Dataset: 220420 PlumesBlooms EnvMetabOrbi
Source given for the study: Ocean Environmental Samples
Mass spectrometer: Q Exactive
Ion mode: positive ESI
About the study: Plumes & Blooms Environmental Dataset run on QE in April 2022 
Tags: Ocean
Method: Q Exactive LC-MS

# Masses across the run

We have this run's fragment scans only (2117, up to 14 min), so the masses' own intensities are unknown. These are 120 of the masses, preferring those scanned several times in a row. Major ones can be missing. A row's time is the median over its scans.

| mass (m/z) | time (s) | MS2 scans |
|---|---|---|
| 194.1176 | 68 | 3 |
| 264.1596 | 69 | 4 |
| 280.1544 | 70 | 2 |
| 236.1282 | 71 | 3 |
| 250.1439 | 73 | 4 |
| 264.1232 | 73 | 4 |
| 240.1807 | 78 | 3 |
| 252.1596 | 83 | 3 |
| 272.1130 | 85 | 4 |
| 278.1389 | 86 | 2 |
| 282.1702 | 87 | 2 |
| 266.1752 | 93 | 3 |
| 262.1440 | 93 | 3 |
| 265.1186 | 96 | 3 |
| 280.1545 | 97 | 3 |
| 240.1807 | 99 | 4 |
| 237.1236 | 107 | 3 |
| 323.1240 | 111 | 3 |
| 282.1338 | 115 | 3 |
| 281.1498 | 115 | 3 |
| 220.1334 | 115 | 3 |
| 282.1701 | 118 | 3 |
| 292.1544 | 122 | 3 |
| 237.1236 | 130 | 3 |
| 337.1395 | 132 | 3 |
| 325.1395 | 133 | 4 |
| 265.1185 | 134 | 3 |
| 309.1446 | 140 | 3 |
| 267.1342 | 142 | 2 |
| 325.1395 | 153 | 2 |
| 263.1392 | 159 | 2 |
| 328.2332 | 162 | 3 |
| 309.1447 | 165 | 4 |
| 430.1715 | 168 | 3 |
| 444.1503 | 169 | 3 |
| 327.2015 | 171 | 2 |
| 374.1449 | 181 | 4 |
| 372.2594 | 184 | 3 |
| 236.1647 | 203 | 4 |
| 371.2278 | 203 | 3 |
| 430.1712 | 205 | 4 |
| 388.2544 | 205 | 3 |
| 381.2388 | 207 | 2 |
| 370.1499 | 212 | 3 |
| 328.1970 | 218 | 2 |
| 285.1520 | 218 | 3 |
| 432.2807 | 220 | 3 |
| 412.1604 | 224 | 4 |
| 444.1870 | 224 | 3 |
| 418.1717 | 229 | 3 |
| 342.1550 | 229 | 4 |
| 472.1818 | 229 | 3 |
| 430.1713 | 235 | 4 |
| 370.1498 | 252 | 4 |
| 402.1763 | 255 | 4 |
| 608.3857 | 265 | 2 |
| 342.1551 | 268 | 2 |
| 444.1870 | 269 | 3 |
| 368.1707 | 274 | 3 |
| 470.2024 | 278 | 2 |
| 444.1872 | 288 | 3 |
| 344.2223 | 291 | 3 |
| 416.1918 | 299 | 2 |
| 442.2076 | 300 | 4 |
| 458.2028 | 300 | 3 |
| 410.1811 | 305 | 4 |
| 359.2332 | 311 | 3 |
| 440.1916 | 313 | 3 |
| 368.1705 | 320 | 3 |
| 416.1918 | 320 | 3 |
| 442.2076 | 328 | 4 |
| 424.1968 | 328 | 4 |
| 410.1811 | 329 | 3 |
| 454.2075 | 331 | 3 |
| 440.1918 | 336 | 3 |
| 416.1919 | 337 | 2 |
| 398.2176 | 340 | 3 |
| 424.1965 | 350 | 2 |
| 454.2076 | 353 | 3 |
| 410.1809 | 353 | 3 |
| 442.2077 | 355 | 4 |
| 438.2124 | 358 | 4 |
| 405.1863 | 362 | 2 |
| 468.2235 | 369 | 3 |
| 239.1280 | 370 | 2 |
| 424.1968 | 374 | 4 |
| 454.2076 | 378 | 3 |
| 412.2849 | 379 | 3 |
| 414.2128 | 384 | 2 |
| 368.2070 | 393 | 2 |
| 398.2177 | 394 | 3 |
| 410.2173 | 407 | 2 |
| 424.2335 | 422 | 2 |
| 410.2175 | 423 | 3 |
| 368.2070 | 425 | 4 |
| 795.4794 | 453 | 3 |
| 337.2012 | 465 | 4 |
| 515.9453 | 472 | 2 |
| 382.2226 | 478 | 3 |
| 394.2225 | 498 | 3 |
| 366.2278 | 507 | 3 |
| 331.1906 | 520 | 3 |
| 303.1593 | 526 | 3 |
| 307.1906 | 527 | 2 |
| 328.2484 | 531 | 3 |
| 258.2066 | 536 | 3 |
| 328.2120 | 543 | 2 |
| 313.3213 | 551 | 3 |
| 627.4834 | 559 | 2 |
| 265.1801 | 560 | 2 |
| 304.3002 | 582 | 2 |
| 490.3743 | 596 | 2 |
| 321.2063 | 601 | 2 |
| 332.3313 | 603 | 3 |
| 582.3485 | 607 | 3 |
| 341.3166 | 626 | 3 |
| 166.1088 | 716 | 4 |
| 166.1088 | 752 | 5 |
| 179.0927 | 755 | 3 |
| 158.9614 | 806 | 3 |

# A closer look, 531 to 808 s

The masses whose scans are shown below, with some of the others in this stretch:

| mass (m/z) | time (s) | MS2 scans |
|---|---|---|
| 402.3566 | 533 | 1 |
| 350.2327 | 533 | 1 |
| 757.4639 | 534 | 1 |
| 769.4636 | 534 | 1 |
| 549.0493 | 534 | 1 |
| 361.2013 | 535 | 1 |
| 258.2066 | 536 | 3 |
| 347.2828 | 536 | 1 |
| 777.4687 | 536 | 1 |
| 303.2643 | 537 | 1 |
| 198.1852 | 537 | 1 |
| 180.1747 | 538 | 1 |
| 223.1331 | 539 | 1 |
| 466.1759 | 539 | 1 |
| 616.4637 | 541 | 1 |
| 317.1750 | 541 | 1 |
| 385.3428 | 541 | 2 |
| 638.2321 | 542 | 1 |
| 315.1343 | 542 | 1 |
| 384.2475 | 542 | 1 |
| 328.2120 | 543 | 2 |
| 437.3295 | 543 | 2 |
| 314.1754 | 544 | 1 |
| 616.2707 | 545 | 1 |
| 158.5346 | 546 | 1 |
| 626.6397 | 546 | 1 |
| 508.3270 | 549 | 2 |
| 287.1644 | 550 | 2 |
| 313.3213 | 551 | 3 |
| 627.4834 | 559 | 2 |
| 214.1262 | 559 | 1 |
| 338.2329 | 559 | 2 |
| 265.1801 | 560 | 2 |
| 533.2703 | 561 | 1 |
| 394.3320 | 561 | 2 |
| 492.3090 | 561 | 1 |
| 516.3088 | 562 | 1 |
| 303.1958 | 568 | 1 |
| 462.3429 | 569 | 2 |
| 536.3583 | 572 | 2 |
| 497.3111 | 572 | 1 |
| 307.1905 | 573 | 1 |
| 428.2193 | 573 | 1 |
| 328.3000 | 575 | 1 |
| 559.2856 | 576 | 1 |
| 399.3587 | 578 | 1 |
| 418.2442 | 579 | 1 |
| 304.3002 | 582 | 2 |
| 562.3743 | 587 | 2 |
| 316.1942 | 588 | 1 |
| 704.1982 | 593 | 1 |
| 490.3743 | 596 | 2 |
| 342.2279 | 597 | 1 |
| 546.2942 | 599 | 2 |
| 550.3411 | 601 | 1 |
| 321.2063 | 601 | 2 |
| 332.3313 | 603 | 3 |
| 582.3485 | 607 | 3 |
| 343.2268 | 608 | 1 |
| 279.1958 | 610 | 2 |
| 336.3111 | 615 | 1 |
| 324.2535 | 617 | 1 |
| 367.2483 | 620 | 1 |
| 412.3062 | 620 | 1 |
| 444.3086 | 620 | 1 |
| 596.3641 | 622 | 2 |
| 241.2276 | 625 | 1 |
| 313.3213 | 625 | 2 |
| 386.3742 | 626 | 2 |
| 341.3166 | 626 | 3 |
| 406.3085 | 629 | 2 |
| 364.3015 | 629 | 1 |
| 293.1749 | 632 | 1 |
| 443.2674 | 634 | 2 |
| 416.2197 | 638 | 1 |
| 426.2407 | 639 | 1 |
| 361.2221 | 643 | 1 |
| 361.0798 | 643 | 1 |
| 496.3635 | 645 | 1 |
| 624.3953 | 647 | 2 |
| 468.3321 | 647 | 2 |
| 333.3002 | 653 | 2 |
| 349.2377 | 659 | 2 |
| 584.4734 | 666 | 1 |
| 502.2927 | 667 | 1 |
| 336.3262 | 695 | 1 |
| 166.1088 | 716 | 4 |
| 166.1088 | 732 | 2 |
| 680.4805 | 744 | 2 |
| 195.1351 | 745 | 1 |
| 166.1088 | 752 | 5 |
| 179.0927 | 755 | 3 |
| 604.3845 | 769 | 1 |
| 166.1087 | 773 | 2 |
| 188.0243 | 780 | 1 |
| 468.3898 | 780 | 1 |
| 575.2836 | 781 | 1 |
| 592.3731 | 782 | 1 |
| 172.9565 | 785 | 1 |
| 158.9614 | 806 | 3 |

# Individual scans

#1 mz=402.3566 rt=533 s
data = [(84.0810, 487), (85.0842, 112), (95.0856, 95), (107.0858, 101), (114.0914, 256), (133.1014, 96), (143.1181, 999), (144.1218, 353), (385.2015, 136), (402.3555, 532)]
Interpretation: Small ions: 143.1181 C7H15N2O+, 133.1014 C10H13+, 114.0914 C6H12NO+, 107.0858 C8H11+, 95.0856 C7H11+, 84.0810 C5H10N+. Possible markers: 84.0810 (lysine or pipecolate immonium).

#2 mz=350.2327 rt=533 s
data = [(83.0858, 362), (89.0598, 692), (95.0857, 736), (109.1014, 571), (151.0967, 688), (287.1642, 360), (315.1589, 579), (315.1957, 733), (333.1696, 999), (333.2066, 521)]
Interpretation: Ion C20H32NO4+, likely [M+NH4]+ of C20H28O4; structure open.
Fragment ions: 83.0858 C6H11+ | 95.0857 C7H11+ | 109.1014 C8H13+ | 151.0967 C6H15O4+ | 287.1642 C18H23O3+ | 315.1957 C20H27O3+ loss of H2O + NH3 | 333.2066 C20H29O4+ loss of NH3

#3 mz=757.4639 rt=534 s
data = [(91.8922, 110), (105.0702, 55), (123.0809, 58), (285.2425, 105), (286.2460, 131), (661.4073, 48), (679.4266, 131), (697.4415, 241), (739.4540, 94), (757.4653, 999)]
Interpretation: Ion C42H65N2O10+, likely [M+H]+ of C42H64N2O10; structure open. This scan alone may not settle the call.
Fragment ions: 105.0702 C8H9+ | 123.0809 C8H11O+ | 285.2425 C17H33O3+ | 661.4073 C36H57N2O9+ loss of C6H8O | 697.4415 C40H61N2O8+ loss of C2H4O2 | 739.4540 C42H63N2O9+ loss of H2O | 757.4653 C42H65N2O10+ precursor

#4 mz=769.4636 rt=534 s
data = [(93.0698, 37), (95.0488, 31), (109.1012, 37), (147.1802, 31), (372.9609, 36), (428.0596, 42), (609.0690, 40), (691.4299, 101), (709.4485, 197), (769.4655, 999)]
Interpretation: Small ions: 109.1012 C8H13+, 95.0488 C6H7O+, 93.0698 C7H9+.

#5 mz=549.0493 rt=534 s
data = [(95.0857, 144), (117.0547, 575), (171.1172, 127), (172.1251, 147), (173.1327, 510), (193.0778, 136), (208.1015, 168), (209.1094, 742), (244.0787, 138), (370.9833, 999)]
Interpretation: Small ions: 173.1327 C13H17+, 171.1172 C13H15+, 117.0547 C5H9O3+, 95.0857 C7H11+.

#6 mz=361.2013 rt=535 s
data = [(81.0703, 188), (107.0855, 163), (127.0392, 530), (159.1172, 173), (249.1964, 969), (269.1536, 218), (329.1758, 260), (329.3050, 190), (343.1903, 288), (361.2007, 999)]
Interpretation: Ion formula C21H29O5+; adduct and structure open.
Fragment ions: 81.0703 C6H9+ | 107.0855 C8H11+ | 127.0392 C6H7O3+ | 159.1172 C12H15+ | 269.1536 C18H21O2+ loss of C3H8O3 | 329.1758 C20H25O4+ loss of CH4O | 343.1903 C21H27O4+ loss of H2O | 361.2007 C21H29O5+ precursor

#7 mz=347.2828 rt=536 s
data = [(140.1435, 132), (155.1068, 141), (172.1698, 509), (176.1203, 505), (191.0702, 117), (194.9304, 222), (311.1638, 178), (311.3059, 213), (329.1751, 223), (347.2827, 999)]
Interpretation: Precursor loses HCl to 311.3059. Small ions: 172.1698 C10H22NO+, 140.1435 C9H18N+.

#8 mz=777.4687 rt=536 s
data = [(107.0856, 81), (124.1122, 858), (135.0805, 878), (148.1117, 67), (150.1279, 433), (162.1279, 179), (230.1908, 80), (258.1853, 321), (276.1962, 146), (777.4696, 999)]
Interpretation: Small ions: 162.1279 C11H16N+, 150.1279 C10H16N+, 135.0805 C9H11O+, 124.1122 C8H14N+, 107.0856 C8H11+.

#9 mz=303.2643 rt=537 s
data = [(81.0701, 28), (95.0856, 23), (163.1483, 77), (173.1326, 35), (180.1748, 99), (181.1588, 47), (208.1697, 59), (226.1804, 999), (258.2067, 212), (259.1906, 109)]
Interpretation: Best ion formula, uncertain: C16H35N2O3+.
Fragment ions: 163.1483 C12H19+ | 208.1697 C13H22NO+ | 226.1804 C13H24NO2+ | 258.2067 C14H28NO3+ loss of C2H7N

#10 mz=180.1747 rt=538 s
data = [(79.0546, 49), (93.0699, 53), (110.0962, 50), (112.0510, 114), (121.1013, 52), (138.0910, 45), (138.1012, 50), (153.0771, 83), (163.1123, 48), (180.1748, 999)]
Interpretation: Ion C12H22N+, likely [M+H]+ of C12H21N; structure open.

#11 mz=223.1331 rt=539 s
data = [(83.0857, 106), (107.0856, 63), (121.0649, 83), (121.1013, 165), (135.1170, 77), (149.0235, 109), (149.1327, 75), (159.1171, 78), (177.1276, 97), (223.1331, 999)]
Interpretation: Ion C13H19O3+, likely [M+H]+ of C13H18O3; structure open.
Fragment ions: 83.0857 C6H11+ | 107.0856 C8H11+ | 121.0649 C8H9O+ | 121.1013 C9H13+ | 135.1170 C10H15+ loss of C3H4O3 | 149.1327 C11H17+ loss of C2H2O3 | 159.1171 C12H15+ loss of CH2O2 + H2O | 177.1276 C12H17O+ loss of CH2O2 | 223.1331 C13H19O3+ precursor

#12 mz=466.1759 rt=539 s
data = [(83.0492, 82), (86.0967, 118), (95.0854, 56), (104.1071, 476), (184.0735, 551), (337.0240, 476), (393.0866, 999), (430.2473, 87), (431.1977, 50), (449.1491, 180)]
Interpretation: Formula candidates: C28H24N3O4+, score 0.73. Top candidate: [M+H]+ of C28H23N3O4. Assuming C28H24N3O4+: assigned product ions: 449.1491 C28H21N2O4+, 393.0866 C24H13N2O4+, 95.0854 C7H11+, 86.0967 C5H12N+, 83.0492 C5H7O+. Precursor loses NH3 to 449.1491.

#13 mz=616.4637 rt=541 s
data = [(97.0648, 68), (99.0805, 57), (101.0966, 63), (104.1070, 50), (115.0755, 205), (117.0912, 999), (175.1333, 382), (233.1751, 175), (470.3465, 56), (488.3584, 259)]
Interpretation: Likely PPG (10), CC(O)COC(C)COC(C)COC(C)COC(C)COC(C)COC(C)COC(C)COC(C)COC(C)CO or a close isomer (C30H62O11, [M+NH4]+).
Candidates for C30H62O11 [M+NH4]+, with the chance of each: PPG (10), CC(O)COC(C)COC(C)COC(C)COC(C)COC(C)COC(C)COC(C)COC(C)COC(C)CO: 0.37 | not listed: 0.63
Fragment ions: 97.0648 C6H9O+ | 99.0805 C6H11O+ | 101.0966 C6H13O+ | 115.0755 C6H11O2+ | 117.0912 C6H13O2+ | 175.1333 C9H19O3+ | 233.1751 C12H25O4+

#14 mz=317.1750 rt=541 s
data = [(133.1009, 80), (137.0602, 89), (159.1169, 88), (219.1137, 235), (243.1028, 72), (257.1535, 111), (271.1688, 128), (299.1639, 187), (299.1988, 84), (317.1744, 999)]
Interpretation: Ion formula C19H25O4+; adduct and structure open.
Fragment ions: 133.1009 C10H13+ | 137.0602 C8H9O2+ | 159.1169 C12H15+ | 243.1028 C15H15O3+ loss of C4H10O | 257.1535 C17H21O2+ loss of C2H4O2 | 271.1688 C18H23O2+ loss of CH2O2 | 299.1639 C19H23O3+ loss of H2O | 317.1744 C19H25O4+ precursor

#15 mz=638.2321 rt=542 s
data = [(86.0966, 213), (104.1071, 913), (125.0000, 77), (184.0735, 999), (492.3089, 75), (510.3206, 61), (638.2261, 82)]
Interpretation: Small ions: 104.1071 C5H14NO+, 86.0966 C5H12N+. Possible markers: 104.1071 (choline).

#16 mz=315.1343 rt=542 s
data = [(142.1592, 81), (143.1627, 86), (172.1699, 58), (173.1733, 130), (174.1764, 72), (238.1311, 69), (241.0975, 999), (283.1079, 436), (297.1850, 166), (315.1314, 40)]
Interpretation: Ion C17H19N2O4+, likely [M+H]+ of C17H18N2O4; structure open. This scan alone may not settle the call.
Fragment ions: 241.0975 C14H13N2O2+ loss of C3H6O2 | 283.1079 C16H15N2O3+ loss of CH4O | 315.1314 C17H19N2O4+ precursor

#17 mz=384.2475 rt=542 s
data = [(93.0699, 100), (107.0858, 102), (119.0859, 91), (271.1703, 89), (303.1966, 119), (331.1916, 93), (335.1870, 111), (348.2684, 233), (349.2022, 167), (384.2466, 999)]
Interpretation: Small ions: 119.0859 C9H11+, 107.0858 C8H11+, 93.0699 C7H9+.

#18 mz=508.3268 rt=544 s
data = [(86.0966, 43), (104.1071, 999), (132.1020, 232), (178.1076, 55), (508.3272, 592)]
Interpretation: Likely CCC=CCC=CCC=CCC=CCC=CCC(=O)OCC(O)COC(OCC[N+](C)(C)C)C(=O)[O-] or a close isomer (C28H45NO7, [M+H]+).
Fragment ions: 86.0966 C5H12N+ | 104.1071 C5H14NO+ | 132.1020 C6H14NO2+ | 178.1076 C7H16NO4+ | 508.3272 C28H46NO7+ precursor

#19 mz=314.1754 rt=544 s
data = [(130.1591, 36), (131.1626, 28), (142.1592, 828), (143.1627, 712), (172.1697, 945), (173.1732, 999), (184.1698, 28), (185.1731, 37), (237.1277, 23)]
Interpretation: Small ions: 172.1697 C10H22NO+, 142.1592 C9H20N+.

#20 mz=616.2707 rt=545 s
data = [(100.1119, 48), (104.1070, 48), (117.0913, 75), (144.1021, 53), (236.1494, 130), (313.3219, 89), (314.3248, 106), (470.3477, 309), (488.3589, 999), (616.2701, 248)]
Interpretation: Small ions: 144.1021 C7H14NO2+, 117.0913 C6H13O2+.

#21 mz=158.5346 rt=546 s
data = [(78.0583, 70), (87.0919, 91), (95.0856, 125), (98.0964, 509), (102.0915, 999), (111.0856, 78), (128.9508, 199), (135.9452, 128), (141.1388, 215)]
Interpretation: Unassigned.

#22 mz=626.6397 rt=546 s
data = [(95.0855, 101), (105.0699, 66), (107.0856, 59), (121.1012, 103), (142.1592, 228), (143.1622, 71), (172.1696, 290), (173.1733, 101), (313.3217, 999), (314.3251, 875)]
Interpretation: Small ions: 172.1696 C10H22NO+, 142.1592 C9H20N+, 121.1012 C9H13+, 107.0856 C8H11+, 105.0699 C8H9+, 95.0855 C7H11+.

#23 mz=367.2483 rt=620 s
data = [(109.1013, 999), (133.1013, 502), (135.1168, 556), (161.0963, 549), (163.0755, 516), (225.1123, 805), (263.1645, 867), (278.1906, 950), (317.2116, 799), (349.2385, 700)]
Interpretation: Ion C21H35O5+, likely [M+H]+ of C21H34O5; structure open.
Fragment ions: 109.1013 C8H13+ | 133.1013 C10H13+ | 135.1168 C10H15+ | 161.0963 C11H13O+ | 163.0755 C10H11O2+ | 225.1123 C12H17O4+ | 263.1645 C16H23O3+ | 317.2116 C20H29O3+ | 349.2385 C21H33O4+ loss of H2O

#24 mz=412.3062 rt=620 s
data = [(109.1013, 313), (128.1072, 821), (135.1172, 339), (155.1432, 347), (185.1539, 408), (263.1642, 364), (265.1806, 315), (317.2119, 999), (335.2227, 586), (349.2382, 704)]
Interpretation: Best ion formula, uncertain: C23H42NO5+.
Fragment ions: 109.1013 C8H13+ | 135.1172 C10H15+ | 155.1432 C10H19O+ | 185.1539 C11H21O2+ | 265.1806 C16H25O3+ | 317.2119 C20H29O3+ | 335.2227 C20H31O4+ | 349.2382 C21H33O4+

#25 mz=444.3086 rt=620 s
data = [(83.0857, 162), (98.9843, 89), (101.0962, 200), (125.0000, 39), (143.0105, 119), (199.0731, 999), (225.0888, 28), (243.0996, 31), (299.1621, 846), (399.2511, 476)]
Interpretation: Ion C20H47NO7P+, likely [M+NH4]+ of C20H43O7P; structure open.
Candidates for C20H43O7P [M+NH4]+, with the chance of each: CCCCCCOCCOP(=O)(OCCOCCCC)OCCOCCCC (in silico): 0.10 | not listed: 0.90
Fragment ions: 83.0857 C6H11+ | 98.9843 H4O4P+ | 101.0962 C6H13O+ | 143.0105 C2H8O5P+ | 199.0731 C6H16O5P+ | 299.1621 C12H28O6P+ | 399.2511 C18H40O7P+ loss of C2H7N

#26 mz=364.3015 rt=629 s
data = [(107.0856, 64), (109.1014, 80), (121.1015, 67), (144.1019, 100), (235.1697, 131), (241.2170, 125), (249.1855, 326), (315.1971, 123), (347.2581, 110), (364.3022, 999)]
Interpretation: Small ions: 144.1019 C7H14NO2+, 121.1015 C9H13+, 109.1014 C8H13+, 107.0856 C8H11+.

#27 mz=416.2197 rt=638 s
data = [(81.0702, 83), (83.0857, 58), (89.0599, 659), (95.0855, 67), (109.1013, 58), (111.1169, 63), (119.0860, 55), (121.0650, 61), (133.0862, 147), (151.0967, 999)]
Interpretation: Formula candidates: C20H35NO6P+, score 0.65. Top candidate: [M+H]+ of C20H34NO6P. Assuming C20H35NO6P+: fragments: 133.0862 C6H13O3+, 121.0650 C8H9O+, 119.0860 C9H11+, 111.1169 C8H15+, 109.1013 C8H13+, 95.0855 C7H11+, 89.0599 C4H9O2+, 83.0857 C6H11+, 81.0702 C6H9+.

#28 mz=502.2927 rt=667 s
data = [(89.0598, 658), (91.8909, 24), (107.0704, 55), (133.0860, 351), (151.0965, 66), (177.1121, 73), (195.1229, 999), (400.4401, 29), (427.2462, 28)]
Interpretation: Formula candidates: C25H45NO7P+, score 0.55. Top candidate: [M+H]+ of C25H44NO7P. Assuming C25H45NO7P+: fragment formulas: 151.0965 C6H15O4+, 107.0704 C4H11O3+.

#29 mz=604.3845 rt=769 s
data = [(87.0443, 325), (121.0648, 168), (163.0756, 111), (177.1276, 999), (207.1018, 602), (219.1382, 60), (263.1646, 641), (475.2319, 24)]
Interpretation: [M+NH4]+ of C34H50O8, probably Cc1cc(CCC(=O)OCCOCCOCCOC(=O)CCc2cc(C)c(O)c(C(C)(C)C)c2)cc(C(C)(C)C)c1O. Likely class: Benzene and substituted derivatives.
Candidates for C34H50O8 [M+NH4]+, with the chance of each: Cc1cc(CCC(=O)OCCOCCOCCOC(=O)CCc2cc(C)c(O)c(C(C)(C)C)c2)cc(C(C)(C)C)c1O: 0.85 | not listed: 0.15
Fragment ions: 87.0443 C4H7O2+ | 121.0648 C8H9O+ | 163.0756 C10H11O2+ | 177.1276 C12H17O+ (*Cc1cc(C)c(O)c(C(C)(C)C)c1) | 207.1018 C12H15O3+ | 219.1382 C14H19O2+ (*C(=O)CCc1cc(C)c(O)c(C(C)(C)C)c1) | 263.1646 C16H23O3+ (*CCOC(=O)CCc1cc(C)c(O)c(C(C)(C)C)c1)

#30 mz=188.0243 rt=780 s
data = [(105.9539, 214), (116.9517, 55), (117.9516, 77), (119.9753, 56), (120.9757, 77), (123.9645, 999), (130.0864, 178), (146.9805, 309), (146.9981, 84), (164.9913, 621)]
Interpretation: Reads as iron adduct ion (FeC5H12N2O2+). This scan alone may not settle the call.

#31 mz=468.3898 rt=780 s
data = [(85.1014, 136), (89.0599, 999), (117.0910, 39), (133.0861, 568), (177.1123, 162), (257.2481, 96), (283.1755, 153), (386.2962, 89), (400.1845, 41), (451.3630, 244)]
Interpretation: Ion C24H54NO7+, likely [M+NH4]+ of C24H50O7; structure open. Likely class: Organooxygen compounds.
Candidates for C24H50O7 [M+NH4]+, with the chance of each: Hexaethylene glycol monododecyl ether, CCCCCCCCCCCCOCCOCCOCCOCCOCCOCCO: 0.20 | CCCCCCCCCCC(C)OCCOCCOCCOCCOCCOCCO (in silico): 0.05 | not listed: 0.75
Fragment ions: 85.1014 C6H13+ | 257.2481 C16H33O2+ | 283.1755 C12H27O7+ | 451.3630 C24H51O7+ loss of NH3

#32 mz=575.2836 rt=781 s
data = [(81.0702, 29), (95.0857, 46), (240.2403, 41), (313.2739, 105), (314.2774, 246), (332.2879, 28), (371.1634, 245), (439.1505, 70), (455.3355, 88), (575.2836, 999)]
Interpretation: Small ions: 95.0857 C7H11+, 81.0702 C6H9+.

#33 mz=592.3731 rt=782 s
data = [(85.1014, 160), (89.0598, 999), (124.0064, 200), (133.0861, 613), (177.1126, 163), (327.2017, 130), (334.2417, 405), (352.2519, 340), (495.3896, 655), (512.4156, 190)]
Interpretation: Best ion formula, uncertain: C26H58NO11S+.
Fragment ions: 85.1014 C6H13+ | 89.0598 C4H9O2+ | 133.0861 C6H13O3+ | 177.1126 C8H17O4+ | 327.2017 C14H31O8+ | 352.2519 C17H38NO4S+ | 495.3896 C26H55O8+ loss of H3NO3S

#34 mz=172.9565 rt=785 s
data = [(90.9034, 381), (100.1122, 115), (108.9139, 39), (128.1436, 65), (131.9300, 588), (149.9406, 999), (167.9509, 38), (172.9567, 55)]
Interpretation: Reads as inorganic or metal-containing ion.

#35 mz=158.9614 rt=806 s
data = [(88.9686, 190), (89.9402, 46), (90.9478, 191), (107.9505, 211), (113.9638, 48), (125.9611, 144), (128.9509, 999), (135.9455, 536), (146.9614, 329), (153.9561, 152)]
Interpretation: Reads as salt cluster ion.

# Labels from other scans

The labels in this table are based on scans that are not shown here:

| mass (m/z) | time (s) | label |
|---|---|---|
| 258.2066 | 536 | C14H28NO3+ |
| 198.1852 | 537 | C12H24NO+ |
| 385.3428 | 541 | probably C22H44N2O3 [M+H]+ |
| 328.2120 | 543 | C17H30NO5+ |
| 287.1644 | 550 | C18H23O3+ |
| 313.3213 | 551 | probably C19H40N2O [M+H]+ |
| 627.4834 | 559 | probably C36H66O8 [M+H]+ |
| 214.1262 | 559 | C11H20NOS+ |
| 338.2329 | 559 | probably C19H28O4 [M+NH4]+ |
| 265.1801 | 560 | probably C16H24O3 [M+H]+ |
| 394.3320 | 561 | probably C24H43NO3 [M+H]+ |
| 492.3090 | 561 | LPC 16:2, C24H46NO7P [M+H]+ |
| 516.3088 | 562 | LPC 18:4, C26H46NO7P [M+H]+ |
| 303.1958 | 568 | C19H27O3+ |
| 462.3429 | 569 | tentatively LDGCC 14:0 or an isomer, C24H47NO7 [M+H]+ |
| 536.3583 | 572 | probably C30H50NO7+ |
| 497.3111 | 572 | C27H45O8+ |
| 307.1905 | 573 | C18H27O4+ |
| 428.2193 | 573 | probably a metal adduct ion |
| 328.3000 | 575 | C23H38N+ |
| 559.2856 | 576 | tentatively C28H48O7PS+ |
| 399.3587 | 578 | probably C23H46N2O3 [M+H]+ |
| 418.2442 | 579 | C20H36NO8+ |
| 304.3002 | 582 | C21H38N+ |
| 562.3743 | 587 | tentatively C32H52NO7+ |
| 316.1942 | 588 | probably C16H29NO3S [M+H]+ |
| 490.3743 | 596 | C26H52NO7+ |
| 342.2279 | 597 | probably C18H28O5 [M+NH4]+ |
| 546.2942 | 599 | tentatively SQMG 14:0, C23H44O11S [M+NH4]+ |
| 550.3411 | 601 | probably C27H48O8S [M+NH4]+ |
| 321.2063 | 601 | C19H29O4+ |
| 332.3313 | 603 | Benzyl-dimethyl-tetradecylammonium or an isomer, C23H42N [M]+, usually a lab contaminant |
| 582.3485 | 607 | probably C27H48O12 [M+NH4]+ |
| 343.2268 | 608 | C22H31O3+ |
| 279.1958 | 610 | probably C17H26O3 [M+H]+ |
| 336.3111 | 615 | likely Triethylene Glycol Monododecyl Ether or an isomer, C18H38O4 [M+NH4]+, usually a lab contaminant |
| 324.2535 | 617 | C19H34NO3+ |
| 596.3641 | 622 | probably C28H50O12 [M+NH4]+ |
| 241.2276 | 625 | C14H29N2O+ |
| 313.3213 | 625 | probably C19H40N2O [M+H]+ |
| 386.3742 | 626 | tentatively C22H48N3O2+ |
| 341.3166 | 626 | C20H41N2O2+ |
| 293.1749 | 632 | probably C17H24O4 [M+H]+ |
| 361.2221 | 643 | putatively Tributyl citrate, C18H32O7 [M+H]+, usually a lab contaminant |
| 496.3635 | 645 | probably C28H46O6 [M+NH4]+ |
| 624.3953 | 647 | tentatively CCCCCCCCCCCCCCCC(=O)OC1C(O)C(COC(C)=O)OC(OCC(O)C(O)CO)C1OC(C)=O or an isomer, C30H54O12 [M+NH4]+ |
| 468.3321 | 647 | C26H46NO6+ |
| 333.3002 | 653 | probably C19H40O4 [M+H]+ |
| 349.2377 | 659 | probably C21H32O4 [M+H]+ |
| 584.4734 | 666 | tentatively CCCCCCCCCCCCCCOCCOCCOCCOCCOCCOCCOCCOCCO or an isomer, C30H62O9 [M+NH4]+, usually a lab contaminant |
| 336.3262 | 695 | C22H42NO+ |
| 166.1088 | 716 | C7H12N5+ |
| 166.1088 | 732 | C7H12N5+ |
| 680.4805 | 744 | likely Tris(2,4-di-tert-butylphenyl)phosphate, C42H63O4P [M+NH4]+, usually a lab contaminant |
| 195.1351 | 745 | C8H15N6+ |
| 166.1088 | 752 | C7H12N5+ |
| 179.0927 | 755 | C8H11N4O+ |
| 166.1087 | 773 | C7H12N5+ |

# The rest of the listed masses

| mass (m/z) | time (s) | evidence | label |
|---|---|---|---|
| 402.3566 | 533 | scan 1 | not assigned |
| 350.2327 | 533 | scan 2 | probably C20H28O4 [M+NH4]+ |
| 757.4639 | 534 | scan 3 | probably C42H64N2O10 [M+H]+ |
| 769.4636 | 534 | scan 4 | not assigned |
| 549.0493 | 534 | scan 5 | not assigned |
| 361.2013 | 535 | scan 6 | C21H29O5+ |
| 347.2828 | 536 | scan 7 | not assigned |
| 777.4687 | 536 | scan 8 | not assigned |
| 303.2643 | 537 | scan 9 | tentatively C16H35N2O3+ |
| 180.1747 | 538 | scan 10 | probably C12H21N [M+H]+ |
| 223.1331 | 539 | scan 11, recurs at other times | probably C13H18O3 [M+H]+ (perhaps background, or a peak's tail) |
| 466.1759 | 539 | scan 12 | not assigned |
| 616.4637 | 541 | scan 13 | likely PPG (10) or an isomer, C30H62O11 [M+NH4]+, usually a lab contaminant |
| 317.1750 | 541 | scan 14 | C19H25O4+ |
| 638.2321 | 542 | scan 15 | not assigned |
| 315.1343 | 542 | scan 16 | probably C17H18N2O4 [M+H]+ |
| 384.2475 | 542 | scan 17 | not assigned |
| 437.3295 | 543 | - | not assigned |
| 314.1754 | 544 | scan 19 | not assigned |
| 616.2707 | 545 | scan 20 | not assigned |
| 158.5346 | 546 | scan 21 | not assigned |
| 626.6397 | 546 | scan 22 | not assigned |
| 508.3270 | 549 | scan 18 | likely CCC=CCC=CCC=CCC=CCC=CCC(=O)OCC(O)COC(OCC[N+](C)(C)C)C(=O)[O-] or an isomer, C28H45NO7 [M+H]+ |
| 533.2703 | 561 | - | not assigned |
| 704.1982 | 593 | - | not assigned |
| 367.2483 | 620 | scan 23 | probably C21H34O5 [M+H]+ |
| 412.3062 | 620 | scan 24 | tentatively C23H42NO5+ |
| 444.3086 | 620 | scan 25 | probably C20H43O7P [M+NH4]+ |
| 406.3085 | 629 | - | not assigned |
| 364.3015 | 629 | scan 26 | not assigned |
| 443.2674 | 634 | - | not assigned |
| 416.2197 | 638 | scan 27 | not assigned |
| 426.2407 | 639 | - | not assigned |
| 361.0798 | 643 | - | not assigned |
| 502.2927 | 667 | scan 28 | not assigned |
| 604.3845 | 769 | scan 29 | likely Cc1cc(CCC(=O)OCCOCCOCCOC(=O)CCc2cc(C)c(O)c(C(C)(C)C)c2)cc(C(C)(C)C)c1O, C34H50O8 [M+NH4]+, usually a lab contaminant |
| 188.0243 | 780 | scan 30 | probably an iron adduct ion |
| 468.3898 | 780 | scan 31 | probably C24H50O7 [M+NH4]+ |
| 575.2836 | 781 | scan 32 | not assigned |
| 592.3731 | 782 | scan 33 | tentatively C26H58NO11S+ |
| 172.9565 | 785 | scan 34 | probably an inorganic or metal-containing ion |
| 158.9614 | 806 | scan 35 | probably a salt cluster ion |